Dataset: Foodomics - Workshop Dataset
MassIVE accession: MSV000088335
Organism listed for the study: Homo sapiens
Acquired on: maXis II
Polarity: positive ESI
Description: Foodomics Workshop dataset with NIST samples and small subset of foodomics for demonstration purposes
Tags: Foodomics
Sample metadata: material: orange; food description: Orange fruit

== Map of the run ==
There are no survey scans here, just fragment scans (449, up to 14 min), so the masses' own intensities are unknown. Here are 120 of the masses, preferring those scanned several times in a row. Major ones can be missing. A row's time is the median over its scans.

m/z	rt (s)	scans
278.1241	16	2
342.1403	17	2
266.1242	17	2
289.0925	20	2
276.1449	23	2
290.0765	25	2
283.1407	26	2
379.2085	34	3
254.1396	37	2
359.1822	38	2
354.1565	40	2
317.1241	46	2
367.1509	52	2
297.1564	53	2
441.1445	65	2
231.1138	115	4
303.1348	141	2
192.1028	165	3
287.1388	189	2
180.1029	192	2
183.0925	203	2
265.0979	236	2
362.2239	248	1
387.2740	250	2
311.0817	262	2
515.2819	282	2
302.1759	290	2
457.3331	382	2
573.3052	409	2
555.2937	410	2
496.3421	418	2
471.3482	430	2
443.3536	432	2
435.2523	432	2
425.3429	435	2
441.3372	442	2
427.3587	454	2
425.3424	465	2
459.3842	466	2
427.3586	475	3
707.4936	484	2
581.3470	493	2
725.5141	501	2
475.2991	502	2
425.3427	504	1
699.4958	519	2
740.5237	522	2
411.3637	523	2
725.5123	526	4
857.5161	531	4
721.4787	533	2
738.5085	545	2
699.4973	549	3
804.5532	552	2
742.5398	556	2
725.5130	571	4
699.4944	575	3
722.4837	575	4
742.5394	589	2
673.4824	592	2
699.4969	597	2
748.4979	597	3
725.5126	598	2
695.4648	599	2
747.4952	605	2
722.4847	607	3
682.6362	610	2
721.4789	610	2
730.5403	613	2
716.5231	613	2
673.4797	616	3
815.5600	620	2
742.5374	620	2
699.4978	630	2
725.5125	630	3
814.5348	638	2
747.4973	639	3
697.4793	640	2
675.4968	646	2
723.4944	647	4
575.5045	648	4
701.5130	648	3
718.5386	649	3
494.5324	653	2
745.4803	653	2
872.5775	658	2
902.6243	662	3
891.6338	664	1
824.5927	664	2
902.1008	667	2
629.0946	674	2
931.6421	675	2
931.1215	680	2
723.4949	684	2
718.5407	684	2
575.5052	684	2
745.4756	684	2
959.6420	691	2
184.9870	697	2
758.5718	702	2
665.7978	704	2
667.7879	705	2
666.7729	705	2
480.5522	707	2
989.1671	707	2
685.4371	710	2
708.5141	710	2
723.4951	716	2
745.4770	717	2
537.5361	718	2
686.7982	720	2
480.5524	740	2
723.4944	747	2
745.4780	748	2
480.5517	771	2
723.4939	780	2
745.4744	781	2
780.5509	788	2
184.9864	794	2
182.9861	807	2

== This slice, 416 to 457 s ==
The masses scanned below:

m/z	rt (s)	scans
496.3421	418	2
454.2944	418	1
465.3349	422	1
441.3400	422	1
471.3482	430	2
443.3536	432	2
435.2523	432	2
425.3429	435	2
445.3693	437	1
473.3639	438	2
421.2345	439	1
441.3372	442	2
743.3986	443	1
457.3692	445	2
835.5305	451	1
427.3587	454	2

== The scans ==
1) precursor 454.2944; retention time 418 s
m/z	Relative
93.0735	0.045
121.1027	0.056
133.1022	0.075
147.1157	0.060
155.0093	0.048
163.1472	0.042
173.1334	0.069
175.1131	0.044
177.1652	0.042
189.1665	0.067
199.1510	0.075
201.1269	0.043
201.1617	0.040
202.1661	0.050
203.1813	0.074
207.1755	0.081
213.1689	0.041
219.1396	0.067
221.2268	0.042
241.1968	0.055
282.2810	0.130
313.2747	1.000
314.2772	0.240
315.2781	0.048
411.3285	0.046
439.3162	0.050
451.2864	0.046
[M+H]+ of LPE 16:0, C21H44NO7P (rule-based lipid annotation). Branching and the place of the chain on the backbone are not determined.
Peak formulas, by exact mass: 121.1027 C9H13+; 133.1022 C10H13+; 173.1334 C13H17+; 175.1131 C12H15O+; 177.1652 C13H21+; 203.1813 C15H23+; 207.1755 C14H23O+; 219.1396 C14H19O2+; 221.2268 C16H29+; 241.1968 C18H25+; 282.2810 C18H36NO+; 313.2747 C19H37O3+

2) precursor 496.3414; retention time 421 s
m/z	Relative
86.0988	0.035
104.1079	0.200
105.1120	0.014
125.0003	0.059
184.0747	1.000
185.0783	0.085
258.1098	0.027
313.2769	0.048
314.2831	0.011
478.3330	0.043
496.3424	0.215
lysophosphatidylcholine; LPC 16:0; C24H50NO7P; [M+H]+. The spectrum gives chain length, not branching or attachment site.
Peak formulas, by exact mass: 104.1079 C5H14NO+; 125.0003 C2H6O4P+; 184.0747 C5H15NO4P+; 313.2769 C19H37O3+; 478.3330 C24H49NO6P+; 496.3424 precursor

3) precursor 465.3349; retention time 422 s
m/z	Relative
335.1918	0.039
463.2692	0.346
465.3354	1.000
Ion formula C29H46NaO3+; adduct and structure open. Another ion of the same compound would help confirm this.

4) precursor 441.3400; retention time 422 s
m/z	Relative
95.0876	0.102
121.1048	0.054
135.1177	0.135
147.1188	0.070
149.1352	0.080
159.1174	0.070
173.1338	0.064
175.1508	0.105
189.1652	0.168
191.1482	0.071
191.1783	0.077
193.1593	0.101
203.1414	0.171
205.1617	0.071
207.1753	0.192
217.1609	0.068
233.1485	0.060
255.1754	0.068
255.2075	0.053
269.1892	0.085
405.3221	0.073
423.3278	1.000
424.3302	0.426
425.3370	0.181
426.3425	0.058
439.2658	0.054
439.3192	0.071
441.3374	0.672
Small ions: 173.1338 C13H17+, 159.1174 C12H15+, 135.1177 C10H15+. Formula: undetermined. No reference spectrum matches.

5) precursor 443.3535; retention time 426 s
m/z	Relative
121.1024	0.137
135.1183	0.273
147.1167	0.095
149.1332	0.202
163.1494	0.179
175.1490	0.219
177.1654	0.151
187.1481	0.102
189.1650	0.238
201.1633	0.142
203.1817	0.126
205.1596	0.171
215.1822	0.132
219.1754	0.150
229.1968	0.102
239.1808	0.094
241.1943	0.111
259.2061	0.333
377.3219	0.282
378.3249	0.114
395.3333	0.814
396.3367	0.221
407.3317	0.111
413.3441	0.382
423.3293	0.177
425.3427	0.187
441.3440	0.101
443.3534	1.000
Ion formula C29H47O3+; adduct and structure open. Confidence 1.00.
Peak formulas, by exact mass: 121.1024 C9H13+; 135.1183 C10H15+; 149.1332 C11H17+; 163.1494 C12H19+; 175.1490 C13H19+; 177.1654 C13H21+; 189.1650 C14H21+; 203.1817 C15H23+; 205.1596 C14H21O+; 219.1754 C15H23O+; 229.1968 C17H25+; 239.1808 C18H23+; 259.2061 C18H27O+; 377.3219 C28H41+; 395.3333 C28H43O+; 407.3317 C29H43O+; 413.3441 C28H45O2+; 425.3427 C29H45O2+; 443.3534 precursor

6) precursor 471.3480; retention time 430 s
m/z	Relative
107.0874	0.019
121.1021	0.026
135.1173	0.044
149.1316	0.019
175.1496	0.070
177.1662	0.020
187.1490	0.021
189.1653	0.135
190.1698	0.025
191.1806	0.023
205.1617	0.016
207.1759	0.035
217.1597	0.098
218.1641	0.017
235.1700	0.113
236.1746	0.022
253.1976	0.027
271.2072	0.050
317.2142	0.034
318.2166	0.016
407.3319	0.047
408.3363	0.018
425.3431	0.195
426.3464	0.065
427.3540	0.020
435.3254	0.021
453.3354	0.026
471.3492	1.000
[M+H]+ of C30H46O4; best candidate, uncertain: enoxolone, CC1(C(=O)O)CCC2(C)CCC3(C)C(=CC(=O)C4C5(C)CCC(O)C(C)(C)C5CCC43C)C2C1. Confidence 0.59.
Peak formulas, by exact mass: 121.1021 C9H13+; 135.1173 C10H15+; 175.1496 C13H19+; 187.1490 C14H19+; 189.1653 C14H21+; 191.1806 C14H23+; 207.1759 C14H23O+; 217.1597 C15H21O+; 235.1700 C15H23O2+; 253.1976 C19H25+; 271.2072 C19H27O+; 317.2142 C20H29O3+; 407.3319 C29H43O+; 425.3431 C29H45O2+; 471.3492 precursor
Structure candidates for C30H46O4 [M+H]+, most likely first: enoxolone, CC1(C(=O)O)CCC2(C)CCC3(C)C(=CC(=O)C4C5(C)CCC(O)C(C)(C)C5CCC43C)C2C1: 0.59; Obtusilin, CC1CCC2(C(=O)O)CCC3(C)C(=CC(=O)C4C5(C)CCC(O)C(C)(C)C5CCC43C)C2C1C: 0.07; CC1(C)CCC2(C(=O)O)CCC3(C)C(=CC(=O)C4C5(C)CCC(O)C(C)(C)C5CCC43C)C2C1: 0.05; something else: 0.29

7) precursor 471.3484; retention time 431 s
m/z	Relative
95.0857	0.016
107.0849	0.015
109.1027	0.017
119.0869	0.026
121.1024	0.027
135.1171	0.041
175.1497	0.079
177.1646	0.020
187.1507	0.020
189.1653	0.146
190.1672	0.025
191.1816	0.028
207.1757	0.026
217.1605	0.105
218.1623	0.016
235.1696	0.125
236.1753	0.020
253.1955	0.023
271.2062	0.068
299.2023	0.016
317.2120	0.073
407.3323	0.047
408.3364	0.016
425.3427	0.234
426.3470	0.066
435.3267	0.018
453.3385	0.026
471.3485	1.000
[M+H]+ of C30H46O4; best candidate, uncertain: enoxolone, CC1(C(=O)O)CCC2(C)CCC3(C)C(=CC(=O)C4C5(C)CCC(O)C(C)(C)C5CCC43C)C2C1. Confidence 0.60.
Peak formulas, by exact mass: 95.0857 C7H11+; 109.1027 C8H13+; 119.0869 C9H11+; 121.1024 C9H13+; 135.1171 C10H15+; 175.1497 C13H19+; 177.1646 C13H21+; 189.1653 C14H21+; 207.1757 C14H23O+; 217.1605 C15H21O+; 235.1696 C15H23O2+; 253.1955 C19H25+; 271.2062 C19H27O+; 299.2023 C20H27O2+; 317.2120 C20H29O3+; 407.3323 C29H43O+; 425.3427 C29H45O2+; 435.3267 C30H43O2+; 453.3385 C30H45O3+; 471.3485 precursor
Structure candidates for C30H46O4 [M+H]+, most likely first: enoxolone, CC1(C(=O)O)CCC2(C)CCC3(C)C(=CC(=O)C4C5(C)CCC(O)C(C)(C)C5CCC43C)C2C1: 0.60; Obtusilin, CC1CCC2(C(=O)O)CCC3(C)C(=CC(=O)C4C5(C)CCC(O)C(C)(C)C5CCC43C)C2C1C: 0.07; CC1(C)CCC2(C(=O)O)CCC3(C)C(=CC(=O)C4C5(C)CCC(O)C(C)(C)C5CCC43C)C2C1: 0.05; something else: 0.28

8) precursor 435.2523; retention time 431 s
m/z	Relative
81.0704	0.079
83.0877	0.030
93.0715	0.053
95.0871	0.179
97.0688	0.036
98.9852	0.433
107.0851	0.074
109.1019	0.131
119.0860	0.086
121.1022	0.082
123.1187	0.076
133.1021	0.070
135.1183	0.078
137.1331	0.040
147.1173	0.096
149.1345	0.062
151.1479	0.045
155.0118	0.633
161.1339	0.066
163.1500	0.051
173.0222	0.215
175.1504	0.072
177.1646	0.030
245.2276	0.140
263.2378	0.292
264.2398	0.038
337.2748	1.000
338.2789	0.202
Tentatively the lipid LPA 18:2 (C21H39O7P, [M+H]+). Confidence 0.58.
Peak formulas, by exact mass: 81.0704 C6H9+; 98.9852 H4O4P+; 109.1019 C8H13+; 119.0860 C9H11+; 121.1022 C9H13+; 133.1021 C10H13+; 135.1183 C10H15+; 137.1331 C10H17+; 147.1173 C11H15+; 155.0118 C3H8O5P+; 161.1339 C12H17+; 163.1500 C12H19+; 173.0222 C3H10O6P+; 245.2276 C18H29+; 263.2378 C18H31O+; 337.2748 C21H37O3+

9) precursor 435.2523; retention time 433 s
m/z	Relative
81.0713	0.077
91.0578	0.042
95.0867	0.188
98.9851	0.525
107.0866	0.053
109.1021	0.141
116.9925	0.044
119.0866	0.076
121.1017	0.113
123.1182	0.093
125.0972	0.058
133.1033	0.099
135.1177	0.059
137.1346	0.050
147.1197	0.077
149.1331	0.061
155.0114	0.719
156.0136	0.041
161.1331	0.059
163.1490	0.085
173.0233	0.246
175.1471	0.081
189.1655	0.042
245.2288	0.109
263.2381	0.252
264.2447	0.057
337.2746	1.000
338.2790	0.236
Likely formula C21H39O7P ([M+H]+, ion C21H40O7P+). Confidence 0.91. Class: Glycerophospholipids.
Peak formulas, by exact mass: 81.0713 C6H9+; 95.0867 C7H11+; 98.9851 H4O4P+; 107.0866 C8H11+; 109.1021 C8H13+; 119.0866 C9H11+; 121.1017 C9H13+; 123.1182 C9H15+; 125.0972 C8H13O+; 135.1177 C10H15+; 149.1331 C11H17+; 155.0114 C3H8O5P+; 161.1331 C12H17+; 163.1490 C12H19+; 189.1655 C14H21+; 245.2288 C18H29+; 263.2381 C18H31O+; 337.2746 C21H37O3+

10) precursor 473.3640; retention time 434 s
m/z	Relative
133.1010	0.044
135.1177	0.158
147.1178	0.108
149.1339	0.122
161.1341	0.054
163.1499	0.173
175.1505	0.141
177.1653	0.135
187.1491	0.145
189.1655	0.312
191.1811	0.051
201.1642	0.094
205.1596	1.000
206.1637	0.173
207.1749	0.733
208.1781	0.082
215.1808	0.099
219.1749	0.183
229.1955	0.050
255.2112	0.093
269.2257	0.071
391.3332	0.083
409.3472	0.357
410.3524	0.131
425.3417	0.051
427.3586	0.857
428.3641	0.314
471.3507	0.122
Likely formula C30H48O4 ([M+H]+, ion C30H49O4+). Confidence 0.99. Class: Prenol lipids.
Peak formulas, by exact mass: 133.1010 C10H13+; 135.1177 C10H15+; 147.1178 C11H15+; 149.1339 C11H17+; 161.1341 C12H17+; 163.1499 C12H19+; 177.1653 C13H21+; 187.1491 C14H19+; 189.1655 C14H21+; 191.1811 C14H23+; 201.1642 C15H21+; 205.1596 C14H21O+; 207.1749 C14H23O+; 215.1808 C16H23+; 219.1749 C15H23O+; 229.1955 C17H25+; 255.2112 C19H27+; 409.3472 C29H45O+; 425.3417 C29H45O2+; 427.3586 C29H47O2+
Structure candidates for C30H48O4 [M+H]+, most likely first: Hederagenin, CC1(C)CCC2(C(=O)O)CCC3(C)C(=CCC4C5(C)CCC(O)C(C)(CO)C5CCC43C)C2C1: 0.14; Maslinic acid, CC1(C)CCC2(C(=O)O)CCC3(C)C(=CCC4C5(C)CC(O)C(O)C(C)(C)C5CCC43C)C2C1: 0.09; Corosolic acid, CC1CCC2(C(=O)O)CCC3(C)C(=CCC4C5(C)CC(O)C(O)C(C)(C)C5CCC43C)C2C1C: 0.05; 24-hydroxyursolic acid, CC1CCC2(C(=O)O)CCC3(C)C(=CCC4C5(C)CCC(O)C(C)(CO)C5CCC43C)C2C1C: 0.03; something else: 0.69

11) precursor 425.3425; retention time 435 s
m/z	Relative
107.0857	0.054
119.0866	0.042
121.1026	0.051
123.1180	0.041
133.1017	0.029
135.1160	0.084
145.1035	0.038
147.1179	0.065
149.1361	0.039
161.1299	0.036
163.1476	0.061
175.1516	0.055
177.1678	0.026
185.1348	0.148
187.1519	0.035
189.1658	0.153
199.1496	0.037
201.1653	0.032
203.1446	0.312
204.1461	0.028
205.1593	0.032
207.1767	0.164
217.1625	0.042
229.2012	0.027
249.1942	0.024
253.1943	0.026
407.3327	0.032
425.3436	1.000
Ion formula C29H45O2+; adduct and structure open. Confidence 1.00.
Peak formulas, by exact mass: 107.0857 C8H11+; 119.0866 C9H11+; 121.1026 C9H13+; 123.1180 C9H15+; 133.1017 C10H13+; 147.1179 C11H15+; 189.1658 C14H21+; 199.1496 C15H19+; 201.1653 C15H21+; 203.1446 C14H19O+; 205.1593 C14H21O+; 407.3327 C29H43O+; 425.3436 precursor

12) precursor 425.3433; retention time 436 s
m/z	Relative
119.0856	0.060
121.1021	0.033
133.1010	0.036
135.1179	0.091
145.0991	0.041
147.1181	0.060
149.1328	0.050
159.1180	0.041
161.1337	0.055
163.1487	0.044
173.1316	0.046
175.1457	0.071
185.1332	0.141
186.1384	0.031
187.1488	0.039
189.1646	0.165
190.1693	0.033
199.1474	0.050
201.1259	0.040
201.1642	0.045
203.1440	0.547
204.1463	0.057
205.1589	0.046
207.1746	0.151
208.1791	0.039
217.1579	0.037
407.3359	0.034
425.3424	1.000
Ion formula C29H45O2+; adduct and structure open. Confidence 1.00.
Peak formulas, by exact mass: 119.0856 C9H11+; 121.1021 C9H13+; 133.1010 C10H13+; 135.1179 C10H15+; 147.1181 C11H15+; 149.1328 C11H17+; 159.1180 C12H15+; 161.1337 C12H17+; 163.1487 C12H19+; 185.1332 C14H17+; 187.1488 C14H19+; 189.1646 C14H21+; 201.1642 C15H21+; 203.1440 C14H19O+; 205.1589 C14H21O+; 207.1746 C14H23O+; 425.3424 precursor

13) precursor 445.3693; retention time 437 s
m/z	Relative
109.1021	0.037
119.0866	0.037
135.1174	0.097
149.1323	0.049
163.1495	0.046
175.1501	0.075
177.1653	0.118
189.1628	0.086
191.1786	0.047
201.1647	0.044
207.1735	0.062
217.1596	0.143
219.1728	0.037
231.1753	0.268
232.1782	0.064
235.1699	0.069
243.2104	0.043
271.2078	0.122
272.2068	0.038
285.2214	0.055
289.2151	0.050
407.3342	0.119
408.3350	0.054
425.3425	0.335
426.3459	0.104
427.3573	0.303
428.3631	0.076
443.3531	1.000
Ion formula C29H49O3+; adduct and structure open.

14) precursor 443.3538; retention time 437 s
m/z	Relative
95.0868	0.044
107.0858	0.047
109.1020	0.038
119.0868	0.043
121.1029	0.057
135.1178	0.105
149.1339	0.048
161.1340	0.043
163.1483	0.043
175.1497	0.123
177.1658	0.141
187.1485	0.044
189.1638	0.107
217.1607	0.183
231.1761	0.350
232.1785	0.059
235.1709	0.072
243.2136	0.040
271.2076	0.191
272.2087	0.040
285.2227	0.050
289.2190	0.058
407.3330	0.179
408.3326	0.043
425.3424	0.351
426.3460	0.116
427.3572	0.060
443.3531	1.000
Ion formula C29H47O3+; adduct and structure open. Confidence 1.00.
Peak formulas, by exact mass: 95.0868 C7H11+; 107.0858 C8H11+; 109.1020 C8H13+; 119.0868 C9H11+; 135.1178 C10H15+; 149.1339 C11H17+; 161.1340 C12H17+; 163.1483 C12H19+; 175.1497 C13H19+; 187.1485 C14H19+; 217.1607 C15H21O+; 231.1761 C16H23O+; 235.1709 C15H23O2+; 271.2076 C19H27O+; 285.2227 C20H29O+; 289.2190 C19H29O2+; 407.3330 C29H43O+; 425.3424 C29H45O2+; 443.3531 precursor

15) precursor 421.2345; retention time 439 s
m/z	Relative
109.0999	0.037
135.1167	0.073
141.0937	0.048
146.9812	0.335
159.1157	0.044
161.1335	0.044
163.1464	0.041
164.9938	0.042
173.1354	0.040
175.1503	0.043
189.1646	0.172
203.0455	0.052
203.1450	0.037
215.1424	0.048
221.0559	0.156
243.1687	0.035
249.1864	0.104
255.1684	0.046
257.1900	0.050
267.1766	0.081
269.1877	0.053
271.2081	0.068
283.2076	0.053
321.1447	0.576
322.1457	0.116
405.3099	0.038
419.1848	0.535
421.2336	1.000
[M+Na]+ of C18H39O7P; best candidate, uncertain: Tri(butoxyethyl)phosphate, CCCCOCCOP(=O)(OCCOCCCC)OCCOCCCC.

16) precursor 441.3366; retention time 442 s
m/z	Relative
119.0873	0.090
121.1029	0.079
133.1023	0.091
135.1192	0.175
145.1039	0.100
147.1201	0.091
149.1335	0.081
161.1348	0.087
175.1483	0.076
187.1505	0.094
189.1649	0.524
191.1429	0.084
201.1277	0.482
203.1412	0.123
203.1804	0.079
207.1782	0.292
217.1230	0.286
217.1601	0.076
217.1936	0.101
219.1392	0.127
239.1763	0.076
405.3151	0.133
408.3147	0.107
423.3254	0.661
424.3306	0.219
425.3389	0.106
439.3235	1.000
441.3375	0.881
Mass differences fit H2O to 423.3254, 2 H2O to 405.3151. Small ions: 149.1335 C11H17+, 133.1023 C10H13+. Formula: undetermined. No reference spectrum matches.

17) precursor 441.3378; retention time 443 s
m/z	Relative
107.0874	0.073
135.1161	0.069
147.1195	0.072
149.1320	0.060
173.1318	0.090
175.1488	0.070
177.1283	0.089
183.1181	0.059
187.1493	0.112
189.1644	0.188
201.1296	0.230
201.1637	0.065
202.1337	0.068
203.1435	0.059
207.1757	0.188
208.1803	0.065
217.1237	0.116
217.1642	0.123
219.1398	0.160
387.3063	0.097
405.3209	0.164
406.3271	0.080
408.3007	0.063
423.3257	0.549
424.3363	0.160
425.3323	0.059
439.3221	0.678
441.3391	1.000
Mass differences fit 3 H2O to 387.3063. Formula: undetermined. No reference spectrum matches.

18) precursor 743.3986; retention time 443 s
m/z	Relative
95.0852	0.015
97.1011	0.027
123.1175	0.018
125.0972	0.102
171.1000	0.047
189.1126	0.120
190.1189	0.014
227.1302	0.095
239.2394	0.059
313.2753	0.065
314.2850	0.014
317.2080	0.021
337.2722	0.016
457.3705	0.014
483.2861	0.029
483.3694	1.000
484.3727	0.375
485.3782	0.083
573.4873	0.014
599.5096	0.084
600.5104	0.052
Tentatively the lipid PI 25:1;O2 (C34H63O15P, [M+H]+). Confidence 0.67.
Peak formulas, by exact mass: 125.0972 C8H13O+; 189.1126 C9H17O4+; 227.1302 C12H19O4+; 239.2394 C16H31O+; 313.2753 C19H37O3+; 483.3694 C28H51O6+

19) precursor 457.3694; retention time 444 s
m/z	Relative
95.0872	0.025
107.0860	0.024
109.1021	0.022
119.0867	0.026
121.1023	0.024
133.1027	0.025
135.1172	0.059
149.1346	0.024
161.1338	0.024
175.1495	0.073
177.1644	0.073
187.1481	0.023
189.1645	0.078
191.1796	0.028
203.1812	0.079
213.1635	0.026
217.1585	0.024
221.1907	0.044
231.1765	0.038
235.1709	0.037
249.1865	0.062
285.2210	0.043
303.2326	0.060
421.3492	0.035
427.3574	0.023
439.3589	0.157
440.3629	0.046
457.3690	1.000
Likely formula C30H48O3 ([M+H]+, ion C30H49O3+). Confidence 0.99.
Peak formulas, by exact mass: 107.0860 C8H11+; 109.1021 C8H13+; 119.0867 C9H11+; 121.1023 C9H13+; 133.1027 C10H13+; 135.1172 C10H15+; 161.1338 C12H17+; 175.1495 C13H19+; 177.1644 C13H21+; 189.1645 C14H21+; 191.1796 C14H23+; 203.1812 C15H23+; 221.1907 C15H25O+; 231.1765 C16H23O+; 235.1709 C15H23O2+; 249.1865 C16H25O2+; 303.2326 C20H31O2+; 421.3492 C30H45O+; 427.3574 C29H47O2+; 439.3589 C30H47O2+; 457.3690 precursor

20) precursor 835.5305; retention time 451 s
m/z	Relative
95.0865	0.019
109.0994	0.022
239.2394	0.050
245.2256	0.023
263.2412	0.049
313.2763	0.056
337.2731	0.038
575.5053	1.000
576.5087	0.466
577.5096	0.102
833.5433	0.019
Likely formula C43H79O13P ([M+H]+, ion C43H80O13P+). Confidence 0.94. Class: Glycerophospholipids.
Peak formulas, by exact mass: 239.2394 C16H31O+; 313.2763 C19H37O3+; 575.5053 C37H67O4+

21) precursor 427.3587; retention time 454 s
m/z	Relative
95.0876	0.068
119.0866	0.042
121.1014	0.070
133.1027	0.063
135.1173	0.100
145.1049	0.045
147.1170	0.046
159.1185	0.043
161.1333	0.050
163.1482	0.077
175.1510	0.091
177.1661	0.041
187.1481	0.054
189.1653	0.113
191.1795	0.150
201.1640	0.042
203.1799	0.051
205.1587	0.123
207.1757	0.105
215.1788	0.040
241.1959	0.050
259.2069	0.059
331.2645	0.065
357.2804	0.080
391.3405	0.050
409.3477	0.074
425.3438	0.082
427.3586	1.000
Ion formula C29H47O2+; adduct and structure open. Confidence 1.00. Class: Prenol lipids.
Peak formulas, by exact mass: 119.0866 C9H11+; 121.1014 C9H13+; 133.1027 C10H13+; 135.1173 C10H15+; 147.1170 C11H15+; 159.1185 C12H15+; 161.1333 C12H17+; 163.1482 C12H19+; 189.1653 C14H21+; 201.1640 C15H21+; 203.1799 C15H23+; 207.1757 C14H23O+; 241.1959 C18H25+; 259.2069 C18H27O+; 331.2645 C22H35O2+; 357.2804 C24H37O2+; 409.3477 C29H45O+; 427.3586 precursor

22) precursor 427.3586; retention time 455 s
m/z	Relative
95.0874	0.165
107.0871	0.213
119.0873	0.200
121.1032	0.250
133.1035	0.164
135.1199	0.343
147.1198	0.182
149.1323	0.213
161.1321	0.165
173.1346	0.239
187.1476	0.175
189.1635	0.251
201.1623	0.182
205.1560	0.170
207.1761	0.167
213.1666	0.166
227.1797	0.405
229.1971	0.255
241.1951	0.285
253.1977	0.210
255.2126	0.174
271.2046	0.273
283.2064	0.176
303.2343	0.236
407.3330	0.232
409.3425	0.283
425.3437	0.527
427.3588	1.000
Ion formula C29H47O2+; adduct and structure open.

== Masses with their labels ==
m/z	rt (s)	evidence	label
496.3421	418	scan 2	LPC 16:0, C24H50NO7P [M+H]+
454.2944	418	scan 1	LPE 16:0, C21H44NO7P [M+H]+
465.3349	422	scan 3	probably C29H46NaO3+
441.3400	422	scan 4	unknown
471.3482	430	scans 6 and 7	tentatively enoxolone, C30H46O4 [M+H]+
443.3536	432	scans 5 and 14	C29H47O3+
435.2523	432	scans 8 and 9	tentatively LPA 18:2, C21H39O7P [M+H]+
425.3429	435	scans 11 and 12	C29H45O2+
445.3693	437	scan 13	probably C29H49O3+
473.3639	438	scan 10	probably C30H48O4 [M+H]+
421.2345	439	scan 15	tentatively Tri(butoxyethyl)phosphate, C18H39O7P [M+Na]+, usually a lab contaminant
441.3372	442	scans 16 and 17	unknown
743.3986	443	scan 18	tentatively PI 25:1;O2, C34H63O15P [M+H]+
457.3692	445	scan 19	probably C30H48O3 [M+H]+
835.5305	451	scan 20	probably C43H79O13P [M+H]+
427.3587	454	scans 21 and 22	C29H47O2+